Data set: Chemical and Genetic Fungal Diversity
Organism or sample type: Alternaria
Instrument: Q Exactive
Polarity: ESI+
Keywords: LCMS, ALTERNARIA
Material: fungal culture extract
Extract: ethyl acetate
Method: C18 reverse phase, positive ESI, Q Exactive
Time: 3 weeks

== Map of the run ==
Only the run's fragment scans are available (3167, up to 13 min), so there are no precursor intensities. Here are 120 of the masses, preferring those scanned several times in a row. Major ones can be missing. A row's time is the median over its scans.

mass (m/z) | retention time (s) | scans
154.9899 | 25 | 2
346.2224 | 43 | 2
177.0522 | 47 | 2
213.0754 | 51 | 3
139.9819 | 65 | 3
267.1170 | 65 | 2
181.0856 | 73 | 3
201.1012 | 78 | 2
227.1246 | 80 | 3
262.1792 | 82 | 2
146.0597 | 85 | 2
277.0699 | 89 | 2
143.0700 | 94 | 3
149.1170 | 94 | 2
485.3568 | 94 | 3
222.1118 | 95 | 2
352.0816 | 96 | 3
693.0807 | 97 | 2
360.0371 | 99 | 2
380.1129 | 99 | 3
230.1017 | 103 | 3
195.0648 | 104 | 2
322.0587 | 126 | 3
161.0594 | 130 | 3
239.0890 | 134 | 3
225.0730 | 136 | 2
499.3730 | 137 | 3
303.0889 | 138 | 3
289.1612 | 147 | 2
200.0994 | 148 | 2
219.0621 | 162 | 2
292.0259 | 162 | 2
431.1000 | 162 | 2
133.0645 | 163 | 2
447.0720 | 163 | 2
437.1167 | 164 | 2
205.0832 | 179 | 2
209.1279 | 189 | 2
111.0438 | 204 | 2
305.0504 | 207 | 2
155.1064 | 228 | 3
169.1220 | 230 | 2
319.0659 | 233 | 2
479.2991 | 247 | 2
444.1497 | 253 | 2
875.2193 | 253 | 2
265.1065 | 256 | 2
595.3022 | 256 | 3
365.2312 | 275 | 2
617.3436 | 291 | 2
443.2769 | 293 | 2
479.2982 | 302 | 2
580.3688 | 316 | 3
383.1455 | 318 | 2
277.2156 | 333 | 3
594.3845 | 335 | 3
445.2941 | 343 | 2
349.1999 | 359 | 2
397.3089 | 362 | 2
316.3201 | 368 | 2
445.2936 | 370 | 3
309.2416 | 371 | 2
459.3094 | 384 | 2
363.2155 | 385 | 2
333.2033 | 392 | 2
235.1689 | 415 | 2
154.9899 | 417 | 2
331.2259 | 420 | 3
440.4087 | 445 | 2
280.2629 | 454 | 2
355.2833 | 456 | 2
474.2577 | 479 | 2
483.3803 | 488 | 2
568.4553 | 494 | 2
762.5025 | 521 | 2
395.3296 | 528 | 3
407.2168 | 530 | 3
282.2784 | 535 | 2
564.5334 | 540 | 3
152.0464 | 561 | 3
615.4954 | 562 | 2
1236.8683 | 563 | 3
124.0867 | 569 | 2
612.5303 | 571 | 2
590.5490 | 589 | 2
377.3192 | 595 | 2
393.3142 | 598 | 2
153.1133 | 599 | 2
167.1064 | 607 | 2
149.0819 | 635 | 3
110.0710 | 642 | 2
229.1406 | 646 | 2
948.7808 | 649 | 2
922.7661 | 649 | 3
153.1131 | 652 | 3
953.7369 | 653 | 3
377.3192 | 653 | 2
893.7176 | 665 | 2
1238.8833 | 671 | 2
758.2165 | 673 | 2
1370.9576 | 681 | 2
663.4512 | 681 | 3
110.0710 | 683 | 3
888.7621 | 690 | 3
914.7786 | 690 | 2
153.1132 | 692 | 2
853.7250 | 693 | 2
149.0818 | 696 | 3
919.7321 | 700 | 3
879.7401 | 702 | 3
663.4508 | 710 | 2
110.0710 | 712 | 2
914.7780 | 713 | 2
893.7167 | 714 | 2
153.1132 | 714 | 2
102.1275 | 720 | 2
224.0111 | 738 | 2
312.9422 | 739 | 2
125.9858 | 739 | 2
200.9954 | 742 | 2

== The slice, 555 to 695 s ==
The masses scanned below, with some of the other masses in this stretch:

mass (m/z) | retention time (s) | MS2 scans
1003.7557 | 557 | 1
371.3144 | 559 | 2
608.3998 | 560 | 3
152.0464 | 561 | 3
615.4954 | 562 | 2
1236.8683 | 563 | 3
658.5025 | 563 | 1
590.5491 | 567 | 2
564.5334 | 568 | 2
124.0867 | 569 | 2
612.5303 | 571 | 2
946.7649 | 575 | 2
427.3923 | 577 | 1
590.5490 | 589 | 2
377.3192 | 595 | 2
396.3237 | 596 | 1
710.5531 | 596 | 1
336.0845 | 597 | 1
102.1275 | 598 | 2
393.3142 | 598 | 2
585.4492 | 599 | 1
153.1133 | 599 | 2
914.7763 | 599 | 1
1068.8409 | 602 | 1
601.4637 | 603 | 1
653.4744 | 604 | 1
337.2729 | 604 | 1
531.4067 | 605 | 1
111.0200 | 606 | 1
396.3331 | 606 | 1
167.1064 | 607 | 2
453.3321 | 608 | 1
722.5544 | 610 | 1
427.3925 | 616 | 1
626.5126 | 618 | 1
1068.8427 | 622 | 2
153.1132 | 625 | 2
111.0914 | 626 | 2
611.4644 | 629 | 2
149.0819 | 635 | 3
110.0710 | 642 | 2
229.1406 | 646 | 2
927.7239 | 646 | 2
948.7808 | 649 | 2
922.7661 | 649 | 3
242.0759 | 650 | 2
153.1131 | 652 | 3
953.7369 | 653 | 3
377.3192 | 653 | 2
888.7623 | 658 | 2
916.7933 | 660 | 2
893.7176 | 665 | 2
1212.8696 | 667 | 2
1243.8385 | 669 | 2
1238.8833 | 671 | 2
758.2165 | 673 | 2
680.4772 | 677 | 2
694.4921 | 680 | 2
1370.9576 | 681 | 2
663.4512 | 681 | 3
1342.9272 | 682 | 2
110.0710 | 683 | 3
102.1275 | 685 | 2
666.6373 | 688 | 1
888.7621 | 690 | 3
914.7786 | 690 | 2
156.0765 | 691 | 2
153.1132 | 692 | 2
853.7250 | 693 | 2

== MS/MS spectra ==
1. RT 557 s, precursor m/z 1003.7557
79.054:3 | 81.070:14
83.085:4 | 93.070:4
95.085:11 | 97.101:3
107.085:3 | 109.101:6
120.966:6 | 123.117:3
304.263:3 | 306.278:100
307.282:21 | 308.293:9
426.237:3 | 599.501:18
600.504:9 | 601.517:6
Fragments with one fitting formula: 109.101 C8H13+, 95.085 C7H11+, 81.070 C6H9+.

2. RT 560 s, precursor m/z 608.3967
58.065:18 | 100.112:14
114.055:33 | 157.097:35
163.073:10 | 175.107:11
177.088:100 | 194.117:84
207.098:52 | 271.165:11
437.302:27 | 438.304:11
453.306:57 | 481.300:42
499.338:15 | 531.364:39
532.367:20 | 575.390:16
Fragments with one fitting formula: 157.097 C7H13N2O2+, 114.055 C5H8NO2+, 100.112 C6H14N+, 58.065 C3H8N+.

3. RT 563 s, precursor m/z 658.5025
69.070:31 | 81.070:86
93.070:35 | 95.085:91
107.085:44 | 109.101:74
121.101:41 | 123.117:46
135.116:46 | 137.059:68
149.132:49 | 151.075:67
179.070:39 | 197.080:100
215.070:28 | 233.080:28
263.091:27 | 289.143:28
Ion formula probably C40H68NO6+. This ion alone may not settle the call.
Annotated peaks: m/z 69.070 C5H9+ | m/z 81.070 C6H9+ | m/z 93.070 C7H9+ | m/z 95.085 C7H11+ | m/z 107.085 C8H11+ | m/z 109.101 C8H13+ | m/z 121.101 C9H13+ | m/z 123.117 C9H15+ | m/z 135.116 C10H15+ | m/z 137.059 C8H9O2+ | m/z 149.132 C11H17+ | m/z 151.075 C9H11O2+ | m/z 179.070 C10H11O3+ | m/z 197.080 C10H13O4+ | m/z 215.070 C13H11O3+ | m/z 233.080 C13H13O4+ | m/z 263.091 C14H15O5+ | m/z 289.143 C17H21O4+

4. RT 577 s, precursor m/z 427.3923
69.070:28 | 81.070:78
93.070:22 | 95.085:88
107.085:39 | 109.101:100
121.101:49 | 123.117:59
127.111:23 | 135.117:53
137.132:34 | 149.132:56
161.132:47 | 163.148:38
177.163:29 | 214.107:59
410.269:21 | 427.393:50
Likely formula C30H50O ([M+H]+, ion C30H51O+).
Ranked candidates for C30H50O [M+H]+: Friedelin, CC1C(=O)CCC2C1(C)CCC1C2(C)CCC2(C)C3CC(C)(C)CCC3(C)CCC12C 0.29 | Germanicol, CC1(C)C=C2C3CCC4C5(C)CCC(O)C(C)(C)C5CCC4(C)C3(C)CCC2(C)CC1 0.08 | CC1C(=O)CCC2C1(C)CCC1(C)C3(C)CCC4(C)CCC(C)(C)CC4C3CCC21C 0.05 | CC1CC(C)(C)CC2C1CCC1(C)C3CCC4(C)C(C)C(=O)CCC4C3(C)CCC21C 0.03 | not listed 0.55
Annotated peaks: m/z 69.070 C5H9+ | m/z 81.070 C6H9+ | m/z 93.070 C7H9+ | m/z 95.085 C7H11+ | m/z 107.085 C8H11+ | m/z 109.101 C8H13+ | m/z 121.101 C9H13+ | m/z 123.117 C9H15+ | m/z 127.111 C8H15O+ | m/z 135.117 C10H15+ | m/z 137.132 C10H17+ | m/z 149.132 C11H17+ | m/z 161.132 C12H17+ | m/z 163.148 C12H19+ | m/z 177.163 C13H21+ | m/z 427.393 C30H51O+ precursor

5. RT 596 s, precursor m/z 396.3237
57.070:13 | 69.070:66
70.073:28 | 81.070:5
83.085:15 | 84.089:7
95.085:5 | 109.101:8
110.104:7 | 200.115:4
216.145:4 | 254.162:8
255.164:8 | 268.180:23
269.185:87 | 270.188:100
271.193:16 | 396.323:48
Fragments with one fitting formula: 109.101 C8H13+, 95.085 C7H11+, 83.085 C6H11+, 69.070 C5H9+, 57.070 C4H9+.

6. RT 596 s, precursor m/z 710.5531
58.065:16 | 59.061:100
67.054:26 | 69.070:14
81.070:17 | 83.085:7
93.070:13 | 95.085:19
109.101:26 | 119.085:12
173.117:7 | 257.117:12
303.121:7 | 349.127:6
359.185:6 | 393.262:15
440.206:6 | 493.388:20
Fragments with one fitting formula: 173.117 C9H17O3+, 119.085 C9H11+, 109.101 C8H13+, 95.085 C7H11+, 93.070 C7H9+, 83.085 C6H11+, 81.070 C6H9+, 69.070 C5H9+, 67.054 C5H7+, 59.061 C2H7N2+, 58.065 C3H8N+.

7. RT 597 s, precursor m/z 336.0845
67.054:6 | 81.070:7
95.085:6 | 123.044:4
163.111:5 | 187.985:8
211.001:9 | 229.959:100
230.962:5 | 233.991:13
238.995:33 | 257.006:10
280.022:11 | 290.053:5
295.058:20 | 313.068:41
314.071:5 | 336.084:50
Mass differences fit C4H8 to 280.022. Fragments with one fitting formula: 95.085 C7H11+, 81.070 C6H9+, 67.054 C5H7+.

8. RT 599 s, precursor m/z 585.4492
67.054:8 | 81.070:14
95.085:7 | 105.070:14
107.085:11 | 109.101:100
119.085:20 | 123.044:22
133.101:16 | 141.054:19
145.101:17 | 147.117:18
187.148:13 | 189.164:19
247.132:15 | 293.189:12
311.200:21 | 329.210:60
Likely formula C37H60O5 ([M+H]+, ion C37H61O5+).
Annotated peaks: m/z 67.054 C5H7+ | m/z 81.070 C6H9+ | m/z 95.085 C7H11+ | m/z 105.070 C8H9+ | m/z 107.085 C8H11+ | m/z 109.101 C8H13+ | m/z 119.085 C9H11+ | m/z 123.044 C7H7O2+ | m/z 133.101 C10H13+ | m/z 141.054 C7H9O3+ | m/z 145.101 C11H13+ | m/z 147.117 C11H15+ | m/z 187.148 C14H19+ | m/z 189.164 C14H21+ | m/z 247.132 C15H19O3+ | m/z 293.189 C21H25O+ | m/z 311.200 C21H27O2+ | m/z 329.210 C21H29O3+

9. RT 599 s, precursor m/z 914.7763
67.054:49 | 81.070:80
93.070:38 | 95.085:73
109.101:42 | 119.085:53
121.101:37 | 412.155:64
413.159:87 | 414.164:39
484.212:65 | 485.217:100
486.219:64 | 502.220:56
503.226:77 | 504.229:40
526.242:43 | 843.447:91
Ion formula C57H104NO7+; adduct and structure open.

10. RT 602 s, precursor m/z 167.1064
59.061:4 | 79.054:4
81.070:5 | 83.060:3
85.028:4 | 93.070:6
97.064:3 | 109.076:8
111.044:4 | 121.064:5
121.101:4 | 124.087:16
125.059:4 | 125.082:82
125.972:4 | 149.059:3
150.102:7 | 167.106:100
Likely formula C10H14O2 ([M+H]+, ion C10H15O2+).

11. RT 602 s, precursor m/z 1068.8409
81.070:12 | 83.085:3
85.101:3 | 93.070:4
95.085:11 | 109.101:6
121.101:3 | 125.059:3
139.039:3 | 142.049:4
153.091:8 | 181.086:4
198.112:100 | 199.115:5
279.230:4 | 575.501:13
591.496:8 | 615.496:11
Fragments with one fitting formula: 153.091 C9H13O2+, 109.101 C8H13+, 95.085 C7H11+, 81.070 C6H9+.

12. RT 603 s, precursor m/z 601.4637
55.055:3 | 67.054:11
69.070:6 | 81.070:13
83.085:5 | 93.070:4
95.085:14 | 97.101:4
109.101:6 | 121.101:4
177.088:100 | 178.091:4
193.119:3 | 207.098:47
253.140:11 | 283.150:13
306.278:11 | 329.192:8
Fragments with one fitting formula: 109.101 C8H13+, 95.085 C7H11+, 83.085 C6H11+, 81.070 C6H9+, 69.070 C5H9+, 67.054 C5H7+.

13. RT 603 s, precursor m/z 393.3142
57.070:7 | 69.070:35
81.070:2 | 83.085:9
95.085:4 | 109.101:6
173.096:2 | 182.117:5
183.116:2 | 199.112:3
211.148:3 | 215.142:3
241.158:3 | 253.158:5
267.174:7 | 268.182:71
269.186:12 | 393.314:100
[M+H]+ of C28H40O; best candidate, uncertain: Ergosta-4,6,8(14),22-tetraen-3-one, CC(C)C(C)C=CC(C)C1CCC2=C3C=CC4=CC(=O)CCC4(C)C3CCC21C.
Ranked candidates for C28H40O [M+H]+: Ergosta-4,6,8(14),22-tetraen-3-one, CC(C)C(C)C=CC(C)C1CCC2=C3C=CC4=CC(=O)CCC4(C)C3CCC21C 0.68 | not listed 0.32
Annotated peaks: m/z 57.070 C4H9+ | m/z 69.070 C5H9+ | m/z 83.085 C6H11+ | m/z 95.085 C7H11+ | m/z 109.101 C8H13+ | m/z 199.112 C14H15O+ | m/z 241.158 C17H21O+ | m/z 253.158 C18H21O+ | m/z 267.174 C19H23O+ | m/z 268.182 C19H24O+• | m/z 393.314 C28H41O+ precursor

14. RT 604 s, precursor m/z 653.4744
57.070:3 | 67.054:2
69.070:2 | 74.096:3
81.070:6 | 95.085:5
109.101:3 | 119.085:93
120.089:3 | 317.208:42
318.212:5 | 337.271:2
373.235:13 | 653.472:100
Likely formula C39H66O6 ([M+Na]+, ion C39H66NaO6+).
Annotated peaks: m/z 81.070 C6H9+ | m/z 95.085 C7H11+ | m/z 119.085 C9H11+ | m/z 317.208 C18H30NaO3+ | m/z 373.235 C21H34NaO4+ | m/z 653.472 C39H66NaO6+ precursor

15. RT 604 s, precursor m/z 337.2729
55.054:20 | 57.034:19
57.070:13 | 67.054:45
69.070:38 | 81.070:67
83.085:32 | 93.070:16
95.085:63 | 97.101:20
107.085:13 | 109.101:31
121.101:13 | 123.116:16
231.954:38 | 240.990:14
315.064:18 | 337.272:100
Probably MG 18:2, C21H38O4, as [M+H-H2O]+.
Annotated peaks: m/z 55.054 C4H7+ | m/z 57.034 C3H5O+ | m/z 57.070 C4H9+ | m/z 67.054 C5H7+ | m/z 69.070 C5H9+ | m/z 81.070 C6H9+ | m/z 83.085 C6H11+ | m/z 93.070 C7H9+ | m/z 95.085 C7H11+ | m/z 97.101 C7H13+ | m/z 107.085 C8H11+ | m/z 109.101 C8H13+ | m/z 121.101 C9H13+ | m/z 123.116 C9H15+ | m/z 337.272 C21H37O3+ precursor

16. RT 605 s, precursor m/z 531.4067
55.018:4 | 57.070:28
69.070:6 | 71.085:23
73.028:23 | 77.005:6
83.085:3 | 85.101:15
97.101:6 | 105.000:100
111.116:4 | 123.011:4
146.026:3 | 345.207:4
Likely CCCCCCCCCCCCOC(=O)CCSCCC(=O)OCCCCCCC(O)CCCCC or a close isomer (C30H58O5S, [M+H]+). Likely class: Carboxylic acids and derivatives.
Annotated peaks: m/z 57.070 C4H9+ | m/z 69.070 C5H9+ | m/z 71.085 C5H11+ | m/z 73.028 C3H5O2+ | m/z 77.005 C2H5OS+ | m/z 85.101 C6H13+ | m/z 97.101 C7H13+ | m/z 105.000 C3H5O2S+

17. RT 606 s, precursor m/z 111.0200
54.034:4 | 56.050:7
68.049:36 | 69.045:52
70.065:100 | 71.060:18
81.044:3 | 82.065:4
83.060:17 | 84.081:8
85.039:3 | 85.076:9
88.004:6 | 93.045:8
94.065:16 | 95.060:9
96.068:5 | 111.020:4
Not annotated.

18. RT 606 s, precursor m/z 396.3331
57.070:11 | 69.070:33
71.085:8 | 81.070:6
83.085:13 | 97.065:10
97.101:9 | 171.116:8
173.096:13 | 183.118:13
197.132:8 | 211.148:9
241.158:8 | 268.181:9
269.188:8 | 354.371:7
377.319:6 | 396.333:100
Ion formula probably C28H43O+. The selected precursor is its M+1 isotope peak.

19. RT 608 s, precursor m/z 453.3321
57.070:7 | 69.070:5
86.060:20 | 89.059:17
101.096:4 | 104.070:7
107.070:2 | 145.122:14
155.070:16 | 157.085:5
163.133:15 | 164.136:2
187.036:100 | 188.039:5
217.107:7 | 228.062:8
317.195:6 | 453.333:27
Fragments with one fitting formula: 163.133 C8H19O3+, 155.070 C8H11O3+, 145.122 C8H17O2+, 104.070 C4H10NO2+, 89.059 C4H9O2+, 86.060 C4H8NO+, 69.070 C5H9+, 57.070 C4H9+.

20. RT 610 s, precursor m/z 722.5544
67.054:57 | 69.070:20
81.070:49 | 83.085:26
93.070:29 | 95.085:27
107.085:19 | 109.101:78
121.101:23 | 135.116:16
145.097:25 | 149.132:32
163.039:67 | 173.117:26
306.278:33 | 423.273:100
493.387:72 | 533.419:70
Ion formula C42H76NO8+; adduct and structure open. Likely class: Glycerolipids.
Annotated peaks: m/z 67.054 C5H7+ | m/z 69.070 C5H9+ | m/z 81.070 C6H9+ | m/z 83.085 C6H11+ | m/z 93.070 C7H9+ | m/z 95.085 C7H11+ | m/z 107.085 C8H11+ | m/z 109.101 C8H13+ | m/z 121.101 C9H13+ | m/z 135.116 C10H15+ | m/z 149.132 C11H17+ | m/z 163.039 C9H7O3+ | m/z 173.117 C9H17O3+ | m/z 306.278 C20H36NO+ | m/z 423.273 C24H39O6+ | m/z 493.387 C30H53O5+ | m/z 533.419 C33H57O5+

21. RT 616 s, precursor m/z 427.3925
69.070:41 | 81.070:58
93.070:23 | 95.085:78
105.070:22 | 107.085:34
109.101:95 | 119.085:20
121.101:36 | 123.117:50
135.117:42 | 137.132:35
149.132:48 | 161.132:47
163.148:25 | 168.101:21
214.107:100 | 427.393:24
Likely formula C30H50O ([M+H]+, ion C30H51O+). Likely class: Prenol lipids.
Ranked candidates for C30H50O [M+H]+: Friedelin, CC1C(=O)CCC2C1(C)CCC1C2(C)CCC2(C)C3CC(C)(C)CCC3(C)CCC12C 0.28 | Germanicol, CC1(C)C=C2C3CCC4C5(C)CCC(O)C(C)(C)C5CCC4(C)C3(C)CCC2(C)CC1 0.08 | CC1C(=O)CCC2C1(C)CCC1(C)C3(C)CCC4(C)CCC(C)(C)CC4C3CCC21C 0.05 | CC1CC(C)(C)CC2C1CCC1(C)C3CCC4(C)C(C)C(=O)CCC4C3(C)CCC21C 0.03 | not listed 0.56
Annotated peaks: m/z 69.070 C5H9+ | m/z 81.070 C6H9+ | m/z 93.070 C7H9+ | m/z 95.085 C7H11+ | m/z 105.070 C8H9+ | m/z 107.085 C8H11+ | m/z 109.101 C8H13+ | m/z 119.085 C9H11+ | m/z 121.101 C9H13+ | m/z 123.117 C9H15+ | m/z 135.117 C10H15+ | m/z 137.132 C10H17+ | m/z 149.132 C11H17+ | m/z 161.132 C12H17+ | m/z 163.148 C12H19+ | m/z 427.393 C30H51O+ precursor

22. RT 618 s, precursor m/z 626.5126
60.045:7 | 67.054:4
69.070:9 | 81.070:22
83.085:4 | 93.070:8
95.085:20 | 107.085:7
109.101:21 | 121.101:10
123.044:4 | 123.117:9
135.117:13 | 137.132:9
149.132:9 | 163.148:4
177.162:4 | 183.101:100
Level 4: C40H68NO4+.
Annotated peaks: m/z 67.054 C5H7+ | m/z 69.070 C5H9+ | m/z 81.070 C6H9+ | m/z 93.070 C7H9+ | m/z 95.085 C7H11+ | m/z 107.085 C8H11+ | m/z 109.101 C8H13+ | m/z 121.101 C9H13+ | m/z 123.117 C9H15+ | m/z 135.117 C10H15+ | m/z 137.132 C10H17+ | m/z 149.132 C11H17+ | m/z 183.101 C10H15O3+

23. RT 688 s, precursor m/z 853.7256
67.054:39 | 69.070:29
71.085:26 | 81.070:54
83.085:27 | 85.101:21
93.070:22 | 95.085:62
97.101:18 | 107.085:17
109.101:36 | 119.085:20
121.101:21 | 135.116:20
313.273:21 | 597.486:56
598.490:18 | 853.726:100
Likely formula C53H98O6 ([M+Na]+, ion C53H98NaO6+).
Annotated peaks: m/z 67.054 C5H7+ | m/z 69.070 C5H9+ | m/z 71.085 C5H11+ | m/z 81.070 C6H9+ | m/z 83.085 C6H11+ | m/z 85.101 C6H13+ | m/z 93.070 C7H9+ | m/z 95.085 C7H11+ | m/z 97.101 C7H13+ | m/z 107.085 C8H11+ | m/z 109.101 C8H13+ | m/z 119.085 C9H11+ | m/z 121.101 C9H13+ | m/z 135.116 C10H15+ | m/z 313.273 C19H37O3+ | m/z 597.486 C37H66NaO4+ | m/z 853.726 C53H98NaO6+ precursor

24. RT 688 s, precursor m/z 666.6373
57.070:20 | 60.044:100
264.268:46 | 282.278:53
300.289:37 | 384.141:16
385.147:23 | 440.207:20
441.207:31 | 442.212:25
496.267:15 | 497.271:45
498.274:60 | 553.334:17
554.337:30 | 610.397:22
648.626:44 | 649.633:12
Likely formula C42H83NO4 ([M+H]+, ion C42H84NO4+). Likely class: Sphingolipids.
Annotated peaks: m/z 57.070 C4H9+ | m/z 60.044 C2H6NO+ | m/z 264.268 C18H34N+ | m/z 282.278 C18H36NO+ | m/z 300.289 C18H38NO2+ | m/z 648.626 C42H82NO3+ (loss of H2O)

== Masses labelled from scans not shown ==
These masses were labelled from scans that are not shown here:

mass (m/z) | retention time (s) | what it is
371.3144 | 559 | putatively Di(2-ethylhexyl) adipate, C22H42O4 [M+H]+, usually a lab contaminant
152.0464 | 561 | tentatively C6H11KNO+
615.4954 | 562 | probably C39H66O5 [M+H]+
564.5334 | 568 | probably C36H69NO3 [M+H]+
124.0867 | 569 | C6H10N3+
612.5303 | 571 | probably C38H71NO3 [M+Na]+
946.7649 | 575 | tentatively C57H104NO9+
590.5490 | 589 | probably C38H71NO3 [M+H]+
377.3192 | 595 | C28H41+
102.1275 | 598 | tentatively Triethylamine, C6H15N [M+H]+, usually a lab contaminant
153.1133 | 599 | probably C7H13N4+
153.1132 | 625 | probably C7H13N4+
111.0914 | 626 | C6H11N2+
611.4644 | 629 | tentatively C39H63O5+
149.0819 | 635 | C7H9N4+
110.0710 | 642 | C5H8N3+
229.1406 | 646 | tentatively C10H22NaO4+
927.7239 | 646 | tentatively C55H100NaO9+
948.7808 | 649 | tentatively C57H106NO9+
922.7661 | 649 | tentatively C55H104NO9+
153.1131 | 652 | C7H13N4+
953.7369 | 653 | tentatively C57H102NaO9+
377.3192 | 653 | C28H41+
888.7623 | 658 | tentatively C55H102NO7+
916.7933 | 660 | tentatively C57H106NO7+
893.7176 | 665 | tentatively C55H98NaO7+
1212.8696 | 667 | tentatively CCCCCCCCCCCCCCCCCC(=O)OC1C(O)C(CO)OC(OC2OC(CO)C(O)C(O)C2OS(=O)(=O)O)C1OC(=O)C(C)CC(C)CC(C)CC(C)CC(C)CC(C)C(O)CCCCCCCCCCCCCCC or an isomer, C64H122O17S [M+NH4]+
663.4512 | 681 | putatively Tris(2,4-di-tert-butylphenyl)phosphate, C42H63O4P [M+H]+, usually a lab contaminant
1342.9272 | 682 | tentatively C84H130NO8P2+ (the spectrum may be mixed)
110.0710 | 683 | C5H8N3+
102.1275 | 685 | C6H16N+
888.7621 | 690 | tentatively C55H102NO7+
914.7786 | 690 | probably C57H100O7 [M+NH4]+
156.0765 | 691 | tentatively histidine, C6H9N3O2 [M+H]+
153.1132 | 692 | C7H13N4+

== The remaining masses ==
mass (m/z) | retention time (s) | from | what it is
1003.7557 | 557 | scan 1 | unknown
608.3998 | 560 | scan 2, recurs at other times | unknown (perhaps background, or a peak's tail)
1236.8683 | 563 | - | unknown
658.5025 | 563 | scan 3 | tentatively C40H68NO6+
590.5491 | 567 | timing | probably [M+H]+ of the molecule that gives 612.5303 (C38H71NO3)
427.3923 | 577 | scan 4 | probably C30H50O [M+H]+
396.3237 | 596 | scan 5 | unknown
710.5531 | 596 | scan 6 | unknown
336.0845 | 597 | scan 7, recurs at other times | unknown (perhaps background, or a peak's tail)
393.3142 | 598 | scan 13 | tentatively Ergosta-4,6,8(14),22-tetraen-3-one, C28H40O [M+H]+
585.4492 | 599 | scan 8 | probably C37H60O5 [M+H]+
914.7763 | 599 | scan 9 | probably C57H104NO7+
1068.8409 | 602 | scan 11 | unknown
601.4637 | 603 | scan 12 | unknown
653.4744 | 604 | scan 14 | probably C39H66O6 [M+Na]+
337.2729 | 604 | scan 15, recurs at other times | likely MG 18:2, C21H38O4 [M+H-H2O]+ (perhaps background, or a peak's tail)
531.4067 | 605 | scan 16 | likely CCCCCCCCCCCCOC(=O)CCSCCC(=O)OCCCCCCC(O)CCCCC or an isomer, C30H58O5S [M+H]+, usually a lab contaminant
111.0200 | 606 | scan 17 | unknown
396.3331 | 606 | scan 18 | perhaps an isotope peak of C28H43O+
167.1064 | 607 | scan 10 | probably C10H14O2 [M+H]+
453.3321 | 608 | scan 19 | unknown
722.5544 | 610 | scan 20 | C42H76NO8+
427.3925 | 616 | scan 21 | probably C30H50O [M+H]+
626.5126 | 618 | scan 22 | C40H68NO4+
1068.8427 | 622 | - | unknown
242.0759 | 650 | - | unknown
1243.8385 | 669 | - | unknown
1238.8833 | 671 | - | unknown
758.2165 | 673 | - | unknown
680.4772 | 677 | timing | probably [M+NH4]+ of the molecule that gives 663.4512 (putatively Tris(2,4-di-tert-butylphenyl)phosphate), usually a lab contaminant
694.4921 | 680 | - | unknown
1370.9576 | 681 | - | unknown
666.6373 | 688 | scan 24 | probably C42H83NO4 [M+H]+
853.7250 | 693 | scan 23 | probably C53H98O6 [M+Na]+

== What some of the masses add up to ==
- At 571 s, 2 masses probably come from one molecule, C38H71NO3: 612.5303 [M+Na]+ and 590.5491 [M+H]+.
- At 681 s, 2 masses probably come from one molecule, putatively Tris(2,4-di-tert-butylphenyl)phosphate (C42H63O4P), usually a lab contaminant: 663.4512 [M+H]+ and 680.4772 [M+NH4]+.